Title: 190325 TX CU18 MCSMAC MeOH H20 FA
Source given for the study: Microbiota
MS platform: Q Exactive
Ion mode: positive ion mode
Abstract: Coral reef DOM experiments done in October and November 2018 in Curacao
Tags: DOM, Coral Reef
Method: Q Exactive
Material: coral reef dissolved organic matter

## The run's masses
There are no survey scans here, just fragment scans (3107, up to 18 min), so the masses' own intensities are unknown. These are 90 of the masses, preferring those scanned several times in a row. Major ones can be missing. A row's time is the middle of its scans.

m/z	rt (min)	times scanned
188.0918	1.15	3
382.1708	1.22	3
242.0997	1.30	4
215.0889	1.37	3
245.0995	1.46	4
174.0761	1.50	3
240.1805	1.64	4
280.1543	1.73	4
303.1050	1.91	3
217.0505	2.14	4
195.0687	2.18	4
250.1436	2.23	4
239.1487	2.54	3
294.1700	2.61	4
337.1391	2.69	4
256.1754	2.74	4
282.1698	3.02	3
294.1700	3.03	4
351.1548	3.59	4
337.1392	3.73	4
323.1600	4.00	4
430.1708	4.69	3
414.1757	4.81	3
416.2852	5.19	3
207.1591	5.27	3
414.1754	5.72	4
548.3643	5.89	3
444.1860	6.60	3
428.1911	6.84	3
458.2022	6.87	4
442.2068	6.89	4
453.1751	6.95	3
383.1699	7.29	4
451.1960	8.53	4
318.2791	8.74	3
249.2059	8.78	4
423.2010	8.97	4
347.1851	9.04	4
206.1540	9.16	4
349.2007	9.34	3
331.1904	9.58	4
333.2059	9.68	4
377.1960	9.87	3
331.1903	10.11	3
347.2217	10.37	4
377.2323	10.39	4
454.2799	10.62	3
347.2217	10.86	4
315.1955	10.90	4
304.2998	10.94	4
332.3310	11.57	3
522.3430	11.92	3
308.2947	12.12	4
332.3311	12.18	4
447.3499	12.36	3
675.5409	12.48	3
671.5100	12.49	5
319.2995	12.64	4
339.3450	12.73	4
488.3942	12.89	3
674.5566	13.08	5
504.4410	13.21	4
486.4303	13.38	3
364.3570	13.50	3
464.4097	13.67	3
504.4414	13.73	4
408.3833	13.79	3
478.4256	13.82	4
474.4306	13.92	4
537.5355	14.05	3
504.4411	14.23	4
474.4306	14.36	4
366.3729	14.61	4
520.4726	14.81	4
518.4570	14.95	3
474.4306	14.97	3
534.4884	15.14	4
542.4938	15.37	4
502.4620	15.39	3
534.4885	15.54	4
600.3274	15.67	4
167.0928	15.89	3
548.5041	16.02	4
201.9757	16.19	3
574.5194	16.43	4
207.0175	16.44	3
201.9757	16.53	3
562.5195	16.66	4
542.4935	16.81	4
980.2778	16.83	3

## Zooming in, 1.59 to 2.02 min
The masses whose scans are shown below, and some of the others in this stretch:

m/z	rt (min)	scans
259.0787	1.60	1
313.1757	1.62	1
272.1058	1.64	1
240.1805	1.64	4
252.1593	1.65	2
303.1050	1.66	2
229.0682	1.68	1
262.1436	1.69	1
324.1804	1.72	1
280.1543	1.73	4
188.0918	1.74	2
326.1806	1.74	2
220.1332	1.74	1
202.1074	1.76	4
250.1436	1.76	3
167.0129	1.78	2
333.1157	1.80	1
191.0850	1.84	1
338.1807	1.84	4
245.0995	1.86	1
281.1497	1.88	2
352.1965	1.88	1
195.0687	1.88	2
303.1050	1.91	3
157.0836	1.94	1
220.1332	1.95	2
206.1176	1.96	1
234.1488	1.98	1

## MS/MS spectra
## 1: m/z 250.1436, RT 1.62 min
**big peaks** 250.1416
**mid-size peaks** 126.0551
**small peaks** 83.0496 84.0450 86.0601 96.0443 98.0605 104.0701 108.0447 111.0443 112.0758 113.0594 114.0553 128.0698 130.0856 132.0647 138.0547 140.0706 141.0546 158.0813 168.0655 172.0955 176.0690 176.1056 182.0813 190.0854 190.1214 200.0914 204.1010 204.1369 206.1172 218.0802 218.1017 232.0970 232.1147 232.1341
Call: Mass differences fit H2O to 232.1341, C5H8 to 182.0813. Small ions: 168.0655 C8H10NO3+, 158.0813 C7H12NO3+, 141.0546 C7H9O3+, 140.0706 C7H10NO2+, 126.0551 C6H8NO2+, 114.0553 C5H8NO2+, 112.0758 C6H10NO+, 111.0443 C6H7O2+, 108.0447 C6H6NO+, 98.0605 C5H8NO+, 96.0443 C5H6NO+, 86.0601 C4H8NO+, 84.0450 C4H6NO+, 83.0496 C5H7O+. No confident formula. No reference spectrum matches.

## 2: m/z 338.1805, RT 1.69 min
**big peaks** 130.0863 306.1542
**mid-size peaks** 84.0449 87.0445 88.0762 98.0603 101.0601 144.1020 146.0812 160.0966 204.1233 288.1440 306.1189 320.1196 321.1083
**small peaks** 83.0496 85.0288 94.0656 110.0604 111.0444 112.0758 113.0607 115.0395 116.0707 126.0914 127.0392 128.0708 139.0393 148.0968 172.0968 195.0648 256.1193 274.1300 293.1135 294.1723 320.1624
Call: C14H28NO8+; most likely C14H27NO8 as [M+H]+. No structure assigned. Likely class: Organooxygen compounds.
Annotated peaks: 83.0496 = C5H7O+; 84.0449 = C4H6NO+; 85.0288 = C4H5O2+; 87.0445 = C4H7O2+; 88.0762 = C4H10NO+; 94.0656 = C6H8N+; 98.0603 = C5H8NO+; 101.0601 = C5H9O2+; 110.0604 = C6H8NO+; 111.0444 = C6H7O2+; 112.0758 = C6H10NO+; 113.0607 = C6H9O2+; 115.0395 = C5H7O3+; 116.0707 = C5H10NO2+; 126.0914 = C7H12NO+; 127.0392 = C6H7O3+; 128.0708 = C6H10NO2+; 130.0863 = C6H12NO2+; 139.0393 = C7H7O3+; 144.1020 = C7H14NO2+; 146.0812 = C6H12NO3+; 148.0968 = C6H14NO3+; 160.0966 = C7H14NO3+; 172.0968 = C8H14NO3+; 204.1233 = C9H18NO4+; 256.1193 = C12H18NO5+; 274.1300 = C12H20NO6+; 288.1440 = C13H22NO6+

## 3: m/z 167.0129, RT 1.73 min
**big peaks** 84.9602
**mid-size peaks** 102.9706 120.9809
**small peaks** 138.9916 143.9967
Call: Reads as inorganic or metal-containing ion.

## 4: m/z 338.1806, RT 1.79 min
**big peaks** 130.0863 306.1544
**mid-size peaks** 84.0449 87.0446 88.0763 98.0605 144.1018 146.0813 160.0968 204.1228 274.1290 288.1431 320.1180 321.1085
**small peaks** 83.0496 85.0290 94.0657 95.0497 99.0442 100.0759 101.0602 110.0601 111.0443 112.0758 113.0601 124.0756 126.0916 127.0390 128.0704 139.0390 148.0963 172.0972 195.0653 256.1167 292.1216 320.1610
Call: C14H28NO8+; most likely C14H27NO8 as [M+H]+. No structure assigned. Likely class: Organooxygen compounds.
Annotated peaks: 83.0496 = C5H7O+; 84.0449 = C4H6NO+; 85.0290 = C4H5O2+; 87.0446 = C4H7O2+; 88.0763 = C4H10NO+; 94.0657 = C6H8N+; 95.0497 = C6H7O+; 98.0605 = C5H8NO+; 99.0442 = C5H7O2+; 100.0759 = C5H10NO+; 101.0602 = C5H9O2+; 110.0601 = C6H8NO+; 111.0443 = C6H7O2+; 112.0758 = C6H10NO+; 113.0601 = C6H9O2+; 124.0756 = C7H10NO+; 126.0916 = C7H12NO+; 127.0390 = C6H7O3+; 128.0704 = C6H10NO2+; 130.0863 = C6H12NO2+; 139.0390 = C7H7O3+; 144.1018 = C7H14NO2+; 146.0813 = C6H12NO3+; 148.0963 = C6H14NO3+; 160.0968 = C7H14NO3+; 172.0972 = C8H14NO3+; 204.1228 = C9H18NO4+; 274.1290 = C12H20NO6+

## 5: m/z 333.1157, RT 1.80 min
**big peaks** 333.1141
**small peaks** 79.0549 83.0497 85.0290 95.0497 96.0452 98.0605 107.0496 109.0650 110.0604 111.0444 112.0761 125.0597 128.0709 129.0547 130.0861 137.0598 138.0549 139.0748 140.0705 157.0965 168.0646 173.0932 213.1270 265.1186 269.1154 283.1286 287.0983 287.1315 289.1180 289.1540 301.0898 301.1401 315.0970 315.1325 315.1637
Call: Mass differences fit CH4O to 301.0898. Small ions: 140.0705 C7H10NO2+, 138.0549 C7H8NO2+, 130.0861 C6H12NO2+, 129.0547 C6H9O3+, 128.0709 C6H10NO2+, 125.0597 C7H9O2+, 112.0761 C6H10NO+, 111.0444 C6H7O2+, 110.0604 C6H8NO+, 109.0650 C7H9O+, 107.0496 C7H7O+, 98.0605 C5H8NO+, 95.0497 C6H7O+, 85.0290 C4H5O2+, 83.0497 C5H7O+, 79.0549 C6H7+. No confident formula. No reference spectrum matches.

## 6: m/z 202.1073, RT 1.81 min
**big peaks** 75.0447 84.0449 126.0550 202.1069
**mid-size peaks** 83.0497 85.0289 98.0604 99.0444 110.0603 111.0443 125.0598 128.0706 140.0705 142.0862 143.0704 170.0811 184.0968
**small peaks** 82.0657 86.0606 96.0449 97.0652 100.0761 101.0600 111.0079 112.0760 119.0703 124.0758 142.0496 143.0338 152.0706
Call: Composition C9H16NO4+; not identified further.
Annotated peaks: 75.0447 = C3H7O2+; 83.0497 = C5H7O+; 84.0449 = C4H6NO+; 85.0289 = C4H5O2+; 97.0652 = C6H9O+; 98.0604 = C5H8NO+; 99.0444 = C5H7O2+; 100.0761 = C5H10NO+; 110.0603 = C6H8NO+ loss of C3H8O3; 111.0079 = C5H3O3+; 111.0443 = C6H7O2+ loss of C3H9NO2; 119.0703 = C5H11O3+ loss of C4H5NO; 124.0758 = C7H10NO+ loss of C2H6O3; 125.0598 = C7H9O2+ loss of C2H7NO2; 126.0550 = C6H8NO2+ loss of C3H8O2; 128.0706 = C6H10NO2+ loss of C3H6O2; 140.0705 = C7H10NO2+ loss of C2H6O2; 142.0862 = C7H12NO2+ loss of C2H4O2; 143.0338 = C6H7O4+ loss of C3H9N; 143.0704 = C7H11O3+ loss of C2H5NO; 152.0706 = C8H10NO2+; 170.0811 = C8H12NO3+ loss of CH4O; 184.0968 = C9H14NO3+ loss of H2O; 202.1069 = C9H16NO4+ precursor

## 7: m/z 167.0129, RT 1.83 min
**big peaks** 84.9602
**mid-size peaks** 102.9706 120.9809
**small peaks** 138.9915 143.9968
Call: Reads as inorganic or metal-containing ion.

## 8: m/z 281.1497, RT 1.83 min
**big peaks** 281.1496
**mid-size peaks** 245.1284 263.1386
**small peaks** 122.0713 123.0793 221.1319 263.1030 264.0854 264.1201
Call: Composition C14H21N2O4+; not identified further.

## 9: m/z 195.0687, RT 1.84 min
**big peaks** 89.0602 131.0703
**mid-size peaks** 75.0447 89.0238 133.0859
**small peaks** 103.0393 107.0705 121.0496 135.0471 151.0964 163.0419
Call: C7H15O4S+; most likely C7H14O4S as [M+H]+. No structure assigned.
Annotated peaks: 75.0447 = C3H7O2+; 89.0238 = C3H5O3+; 89.0602 = C4H9O2+; 103.0393 = C4H7O3+ loss of C3H8OS; 107.0705 = C4H11O3+ loss of C3H4OS; 121.0496 = C4H9O4+ loss of C3H6S; 131.0703 = C6H11O3+ loss of CH4OS; 133.0859 = C6H13O3+ loss of CH2OS; 151.0964 = C6H15O4+ loss of CS; 163.0419 = C6H11O3S+ loss of CH4O

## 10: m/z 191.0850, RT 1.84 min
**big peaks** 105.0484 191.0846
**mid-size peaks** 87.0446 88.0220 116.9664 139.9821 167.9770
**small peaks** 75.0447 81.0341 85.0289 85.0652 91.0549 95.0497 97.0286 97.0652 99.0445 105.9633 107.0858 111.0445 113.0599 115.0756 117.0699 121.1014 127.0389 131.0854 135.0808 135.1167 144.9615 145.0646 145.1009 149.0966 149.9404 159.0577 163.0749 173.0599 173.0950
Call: C7H15N2O2S+; most likely C7H14N2O2S as [M+H]+. No structure assigned. Likely class: Carboxylic acids and derivatives.
Annotated peaks: 75.0447 = C3H7O2+; 81.0341 = C5H5O+; 85.0289 = C4H5O2+; 85.0652 = C5H9O+; 87.0446 = C4H7O2+; 88.0220 = C3H6NS+; 91.0549 = C7H7+; 95.0497 = C6H7O+; 97.0652 = C6H9O+ loss of CH6N2OS; 99.0445 = C5H7O2+ loss of C2H8N2S; 105.0484 = C3H9N2S+ loss of C4H6O2; 113.0599 = C6H9O2+ loss of CH6N2S; 115.0756 = C6H11O2+ loss of CH4N2S; 191.0846 = C7H15N2O2S+ precursor

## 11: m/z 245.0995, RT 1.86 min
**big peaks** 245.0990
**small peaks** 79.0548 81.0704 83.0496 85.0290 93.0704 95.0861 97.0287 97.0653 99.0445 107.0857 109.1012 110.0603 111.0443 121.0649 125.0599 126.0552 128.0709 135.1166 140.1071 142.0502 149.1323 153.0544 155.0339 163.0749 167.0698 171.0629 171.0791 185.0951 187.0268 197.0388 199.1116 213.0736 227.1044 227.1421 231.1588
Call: Tentative composition C9H18NaO6+. The call may need more than this one scan.

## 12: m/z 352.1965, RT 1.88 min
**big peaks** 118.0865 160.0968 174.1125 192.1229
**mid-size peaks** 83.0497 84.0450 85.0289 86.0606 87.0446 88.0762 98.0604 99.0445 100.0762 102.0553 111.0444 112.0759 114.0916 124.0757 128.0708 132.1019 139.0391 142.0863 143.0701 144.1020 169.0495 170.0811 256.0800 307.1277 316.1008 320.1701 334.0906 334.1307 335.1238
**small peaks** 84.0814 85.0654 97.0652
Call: C15H30NO8+; most likely C15H29NO8 as [M+H]+. No structure assigned. Likely class: Organooxygen compounds.
Annotated peaks: 83.0497 = C5H7O+; 84.0450 = C4H6NO+; 84.0814 = C5H10N+; 85.0289 = C4H5O2+; 85.0654 = C5H9O+; 86.0606 = C4H8NO+; 87.0446 = C4H7O2+; 88.0762 = C4H10NO+; 97.0652 = C6H9O+; 98.0604 = C5H8NO+; 99.0445 = C5H7O2+; 100.0762 = C5H10NO+; 102.0553 = C4H8NO2+; 111.0444 = C6H7O2+; 112.0759 = C6H10NO+; 114.0916 = C6H12NO+; 118.0865 = C5H12NO2+; 124.0757 = C7H10NO+; 128.0708 = C6H10NO2+; 132.1019 = C6H14NO2+; 139.0391 = C7H7O3+; 142.0863 = C7H12NO2+; 143.0701 = C7H11O3+; 144.1020 = C7H14NO2+; 160.0968 = C7H14NO3+; 169.0495 = C8H9O4+; 170.0811 = C8H12NO3+; 174.1125 = C8H16NO3+; 192.1229 = C8H18NO4+

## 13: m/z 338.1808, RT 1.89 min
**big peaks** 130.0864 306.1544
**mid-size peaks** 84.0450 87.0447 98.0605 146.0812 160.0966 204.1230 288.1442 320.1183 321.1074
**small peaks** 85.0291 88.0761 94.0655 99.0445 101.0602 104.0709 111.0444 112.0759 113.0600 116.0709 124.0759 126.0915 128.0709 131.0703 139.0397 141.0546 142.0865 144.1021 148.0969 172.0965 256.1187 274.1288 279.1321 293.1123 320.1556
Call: C14H28NO8+; most likely C14H27NO8 as [M+H]+. No structure assigned. Likely class: Organooxygen compounds.
Annotated peaks: 84.0450 = C4H6NO+; 85.0291 = C4H5O2+; 87.0447 = C4H7O2+; 88.0761 = C4H10NO+; 94.0655 = C6H8N+; 98.0605 = C5H8NO+; 99.0445 = C5H7O2+; 101.0602 = C5H9O2+; 104.0709 = C4H10NO2+; 111.0444 = C6H7O2+; 112.0759 = C6H10NO+; 113.0600 = C6H9O2+; 116.0709 = C5H10NO2+; 124.0759 = C7H10NO+; 126.0915 = C7H12NO+; 128.0709 = C6H10NO2+; 130.0864 = C6H12NO2+; 131.0703 = C6H11O3+; 139.0397 = C7H7O3+; 141.0546 = C7H9O3+; 142.0865 = C7H12NO2+; 144.1021 = C7H14NO2+; 146.0812 = C6H12NO3+; 148.0969 = C6H14NO3+; 160.0966 = C7H14NO3+; 172.0965 = C8H14NO3+; 204.1230 = C9H18NO4+; 256.1187 = C12H18NO5+; 274.1288 = C12H20NO6+; 288.1442 = C13H22NO6+

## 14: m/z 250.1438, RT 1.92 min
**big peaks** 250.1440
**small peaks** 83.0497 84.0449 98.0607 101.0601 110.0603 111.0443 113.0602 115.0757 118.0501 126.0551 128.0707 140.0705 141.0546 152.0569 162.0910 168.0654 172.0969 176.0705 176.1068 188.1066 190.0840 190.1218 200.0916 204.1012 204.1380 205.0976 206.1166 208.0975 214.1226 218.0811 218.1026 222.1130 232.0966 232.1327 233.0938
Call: Composition C14H20NO3+; not identified further.
Annotated peaks: 83.0497 = C5H7O+; 84.0449 = C4H6NO+; 98.0607 = C5H8NO+; 101.0601 = C5H9O2+; 110.0603 = C6H8NO+; 111.0443 = C6H7O2+; 113.0602 = C6H9O2+; 115.0757 = C6H11O2+; 118.0501 = C4H8NO3+; 126.0551 = C6H8NO2+; 128.0707 = C6H10NO2+; 140.0705 = C7H10NO2+; 141.0546 = C7H9O3+; 162.0910 = C10H12NO+ loss of C4H8O2; 168.0654 = C8H10NO3+ loss of C6H10; 172.0969 = C8H14NO3+ loss of C6H6; 176.0705 = C10H10NO2+ loss of C4H10O; 176.1068 = C11H14NO+ loss of C3H6O2; 188.1066 = C12H14NO+ loss of C2H6O2; 204.1380 = C13H18NO+ loss of CH2O2; 208.0975 = C11H14NO3+ loss of C3H6; 214.1226 = C14H16NO+ loss of 2 H2O; 222.1130 = C12H16NO3+ loss of C2H4; 250.1440 = C14H20NO3+ precursor

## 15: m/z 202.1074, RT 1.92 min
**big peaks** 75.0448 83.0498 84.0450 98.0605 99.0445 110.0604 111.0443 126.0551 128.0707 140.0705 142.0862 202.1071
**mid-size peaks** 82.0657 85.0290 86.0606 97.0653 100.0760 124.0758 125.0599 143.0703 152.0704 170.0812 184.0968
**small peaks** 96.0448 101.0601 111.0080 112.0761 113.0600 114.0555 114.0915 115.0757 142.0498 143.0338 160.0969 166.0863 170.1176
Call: Composition C9H16NO4+; not identified further.
Annotated peaks: 75.0448 = C3H7O2+; 82.0657 = C5H8N+; 83.0498 = C5H7O+; 84.0450 = C4H6NO+; 85.0290 = C4H5O2+; 86.0606 = C4H8NO+; 96.0448 = C5H6NO+; 97.0653 = C6H9O+; 98.0605 = C5H8NO+; 99.0445 = C5H7O2+; 100.0760 = C5H10NO+; 101.0601 = C5H9O2+; 110.0604 = C6H8NO+ loss of C3H8O3; 111.0080 = C5H3O3+; 111.0443 = C6H7O2+ loss of C3H9NO2; 112.0761 = C6H10NO+ loss of C3H6O3; 113.0600 = C6H9O2+ loss of C3H7NO2; 114.0555 = C5H8NO2+ loss of C4H8O2; 114.0915 = C6H12NO+ loss of C3H4O3; 115.0757 = C6H11O2+ loss of C3H5NO2; 124.0758 = C7H10NO+ loss of C2H6O3; 125.0599 = C7H9O2+ loss of C2H7NO2; 126.0551 = C6H8NO2+ loss of C3H8O2; 128.0707 = C6H10NO2+ loss of C3H6O2; 140.0705 = C7H10NO2+ loss of C2H6O2; 142.0498 = C6H8NO3+ loss of C3H8O; 142.0862 = C7H12NO2+ loss of C2H4O2; 143.0338 = C6H7O4+ loss of C3H9N; 143.0703 = C7H11O3+ loss of C2H5NO; 152.0704 = C8H10NO2+; 160.0969 = C7H14NO3+ loss of C2H2O; 166.0863 = C9H12NO2+ loss of 2 H2O; 170.0812 = C8H12NO3+ loss of CH4O; 184.0968 = C9H14NO3+ loss of H2O; 202.1071 = C9H16NO4+ precursor

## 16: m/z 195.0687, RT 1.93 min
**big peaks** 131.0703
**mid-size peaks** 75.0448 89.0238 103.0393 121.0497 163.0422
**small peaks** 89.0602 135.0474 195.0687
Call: C7H15O4S+; most likely C7H14O4S as [M+H]+. No structure assigned.
Annotated peaks: 75.0448 = C3H7O2+; 89.0238 = C3H5O3+; 89.0602 = C4H9O2+; 103.0393 = C4H7O3+ loss of C3H8OS; 121.0497 = C4H9O4+ loss of C3H6S; 131.0703 = C6H11O3+ loss of CH4OS; 135.0474 = C5H11O2S+ loss of C2H4O2; 163.0422 = C6H11O3S+ loss of CH4O; 195.0687 = C7H15O4S+ precursor

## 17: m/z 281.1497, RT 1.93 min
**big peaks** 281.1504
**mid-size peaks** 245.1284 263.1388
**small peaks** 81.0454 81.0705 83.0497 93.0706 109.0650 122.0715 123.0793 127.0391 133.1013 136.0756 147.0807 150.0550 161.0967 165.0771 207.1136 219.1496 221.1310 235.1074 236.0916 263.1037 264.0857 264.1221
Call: Composition C14H21N2O4+; not identified further.
Annotated peaks: 127.0391 = C6H7O3+; 219.1496 = C13H19N2O+ loss of CH2O3; 245.1284 = C14H17N2O2+ loss of 2 H2O; 263.1388 = C14H19N2O3+ loss of H2O; 281.1504 = C14H21N2O4+ precursor

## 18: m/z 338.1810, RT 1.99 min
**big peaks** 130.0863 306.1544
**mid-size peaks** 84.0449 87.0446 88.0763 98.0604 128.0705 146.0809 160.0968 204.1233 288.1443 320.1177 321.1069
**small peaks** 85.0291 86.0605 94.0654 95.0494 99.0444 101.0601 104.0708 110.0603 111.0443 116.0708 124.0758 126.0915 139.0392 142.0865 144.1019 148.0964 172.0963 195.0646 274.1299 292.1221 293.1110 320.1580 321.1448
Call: C14H28NO8+; most likely C14H27NO8 as [M+H]+. No structure assigned. Likely class: Organooxygen compounds.
Annotated peaks: 84.0449 = C4H6NO+; 85.0291 = C4H5O2+; 86.0605 = C4H8NO+; 87.0446 = C4H7O2+; 88.0763 = C4H10NO+; 94.0654 = C6H8N+; 95.0494 = C6H7O+; 98.0604 = C5H8NO+; 99.0444 = C5H7O2+; 101.0601 = C5H9O2+; 104.0708 = C4H10NO2+; 110.0603 = C6H8NO+; 111.0443 = C6H7O2+; 116.0708 = C5H10NO2+; 124.0758 = C7H10NO+; 126.0915 = C7H12NO+; 128.0705 = C6H10NO2+; 130.0863 = C6H12NO2+; 139.0392 = C7H7O3+; 142.0865 = C7H12NO2+; 144.1019 = C7H14NO2+; 146.0809 = C6H12NO3+; 148.0964 = C6H14NO3+; 160.0968 = C7H14NO3+; 172.0963 = C8H14NO3+; 204.1233 = C9H18NO4+; 274.1299 = C12H20NO6+; 288.1443 = C13H22NO6+; 306.1544 = C13H24NO7+ loss of CH4O

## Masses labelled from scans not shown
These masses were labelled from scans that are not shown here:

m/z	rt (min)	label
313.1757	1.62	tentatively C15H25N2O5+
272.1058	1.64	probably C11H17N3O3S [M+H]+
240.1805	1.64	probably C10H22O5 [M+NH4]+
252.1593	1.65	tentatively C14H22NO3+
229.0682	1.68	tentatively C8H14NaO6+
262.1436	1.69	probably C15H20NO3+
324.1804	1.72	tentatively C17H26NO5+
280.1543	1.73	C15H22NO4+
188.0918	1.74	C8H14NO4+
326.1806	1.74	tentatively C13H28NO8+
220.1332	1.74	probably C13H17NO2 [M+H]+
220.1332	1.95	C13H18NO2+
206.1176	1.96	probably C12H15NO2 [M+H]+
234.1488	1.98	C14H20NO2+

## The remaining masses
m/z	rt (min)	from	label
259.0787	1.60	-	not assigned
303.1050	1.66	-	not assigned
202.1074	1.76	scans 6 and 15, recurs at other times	C9H16NO4+ (perhaps background, or a peak's tail)
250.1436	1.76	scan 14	C14H20NO3+
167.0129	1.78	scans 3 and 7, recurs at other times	probably an inorganic or metal-containing ion (perhaps background, or a peak's tail)
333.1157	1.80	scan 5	not assigned
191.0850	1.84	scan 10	probably C7H14N2O2S [M+H]+
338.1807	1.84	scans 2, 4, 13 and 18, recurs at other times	probably C14H27NO8 [M+H]+ (perhaps background, or a peak's tail)
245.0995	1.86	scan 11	tentatively C9H18NaO6+
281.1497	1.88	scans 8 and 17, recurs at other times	probably C14H21N2O4+ (perhaps background, or a peak's tail)
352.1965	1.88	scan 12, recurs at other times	probably C15H29NO8 [M+H]+ (perhaps background, or a peak's tail)
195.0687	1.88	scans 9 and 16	probably C7H14O4S [M+H]+
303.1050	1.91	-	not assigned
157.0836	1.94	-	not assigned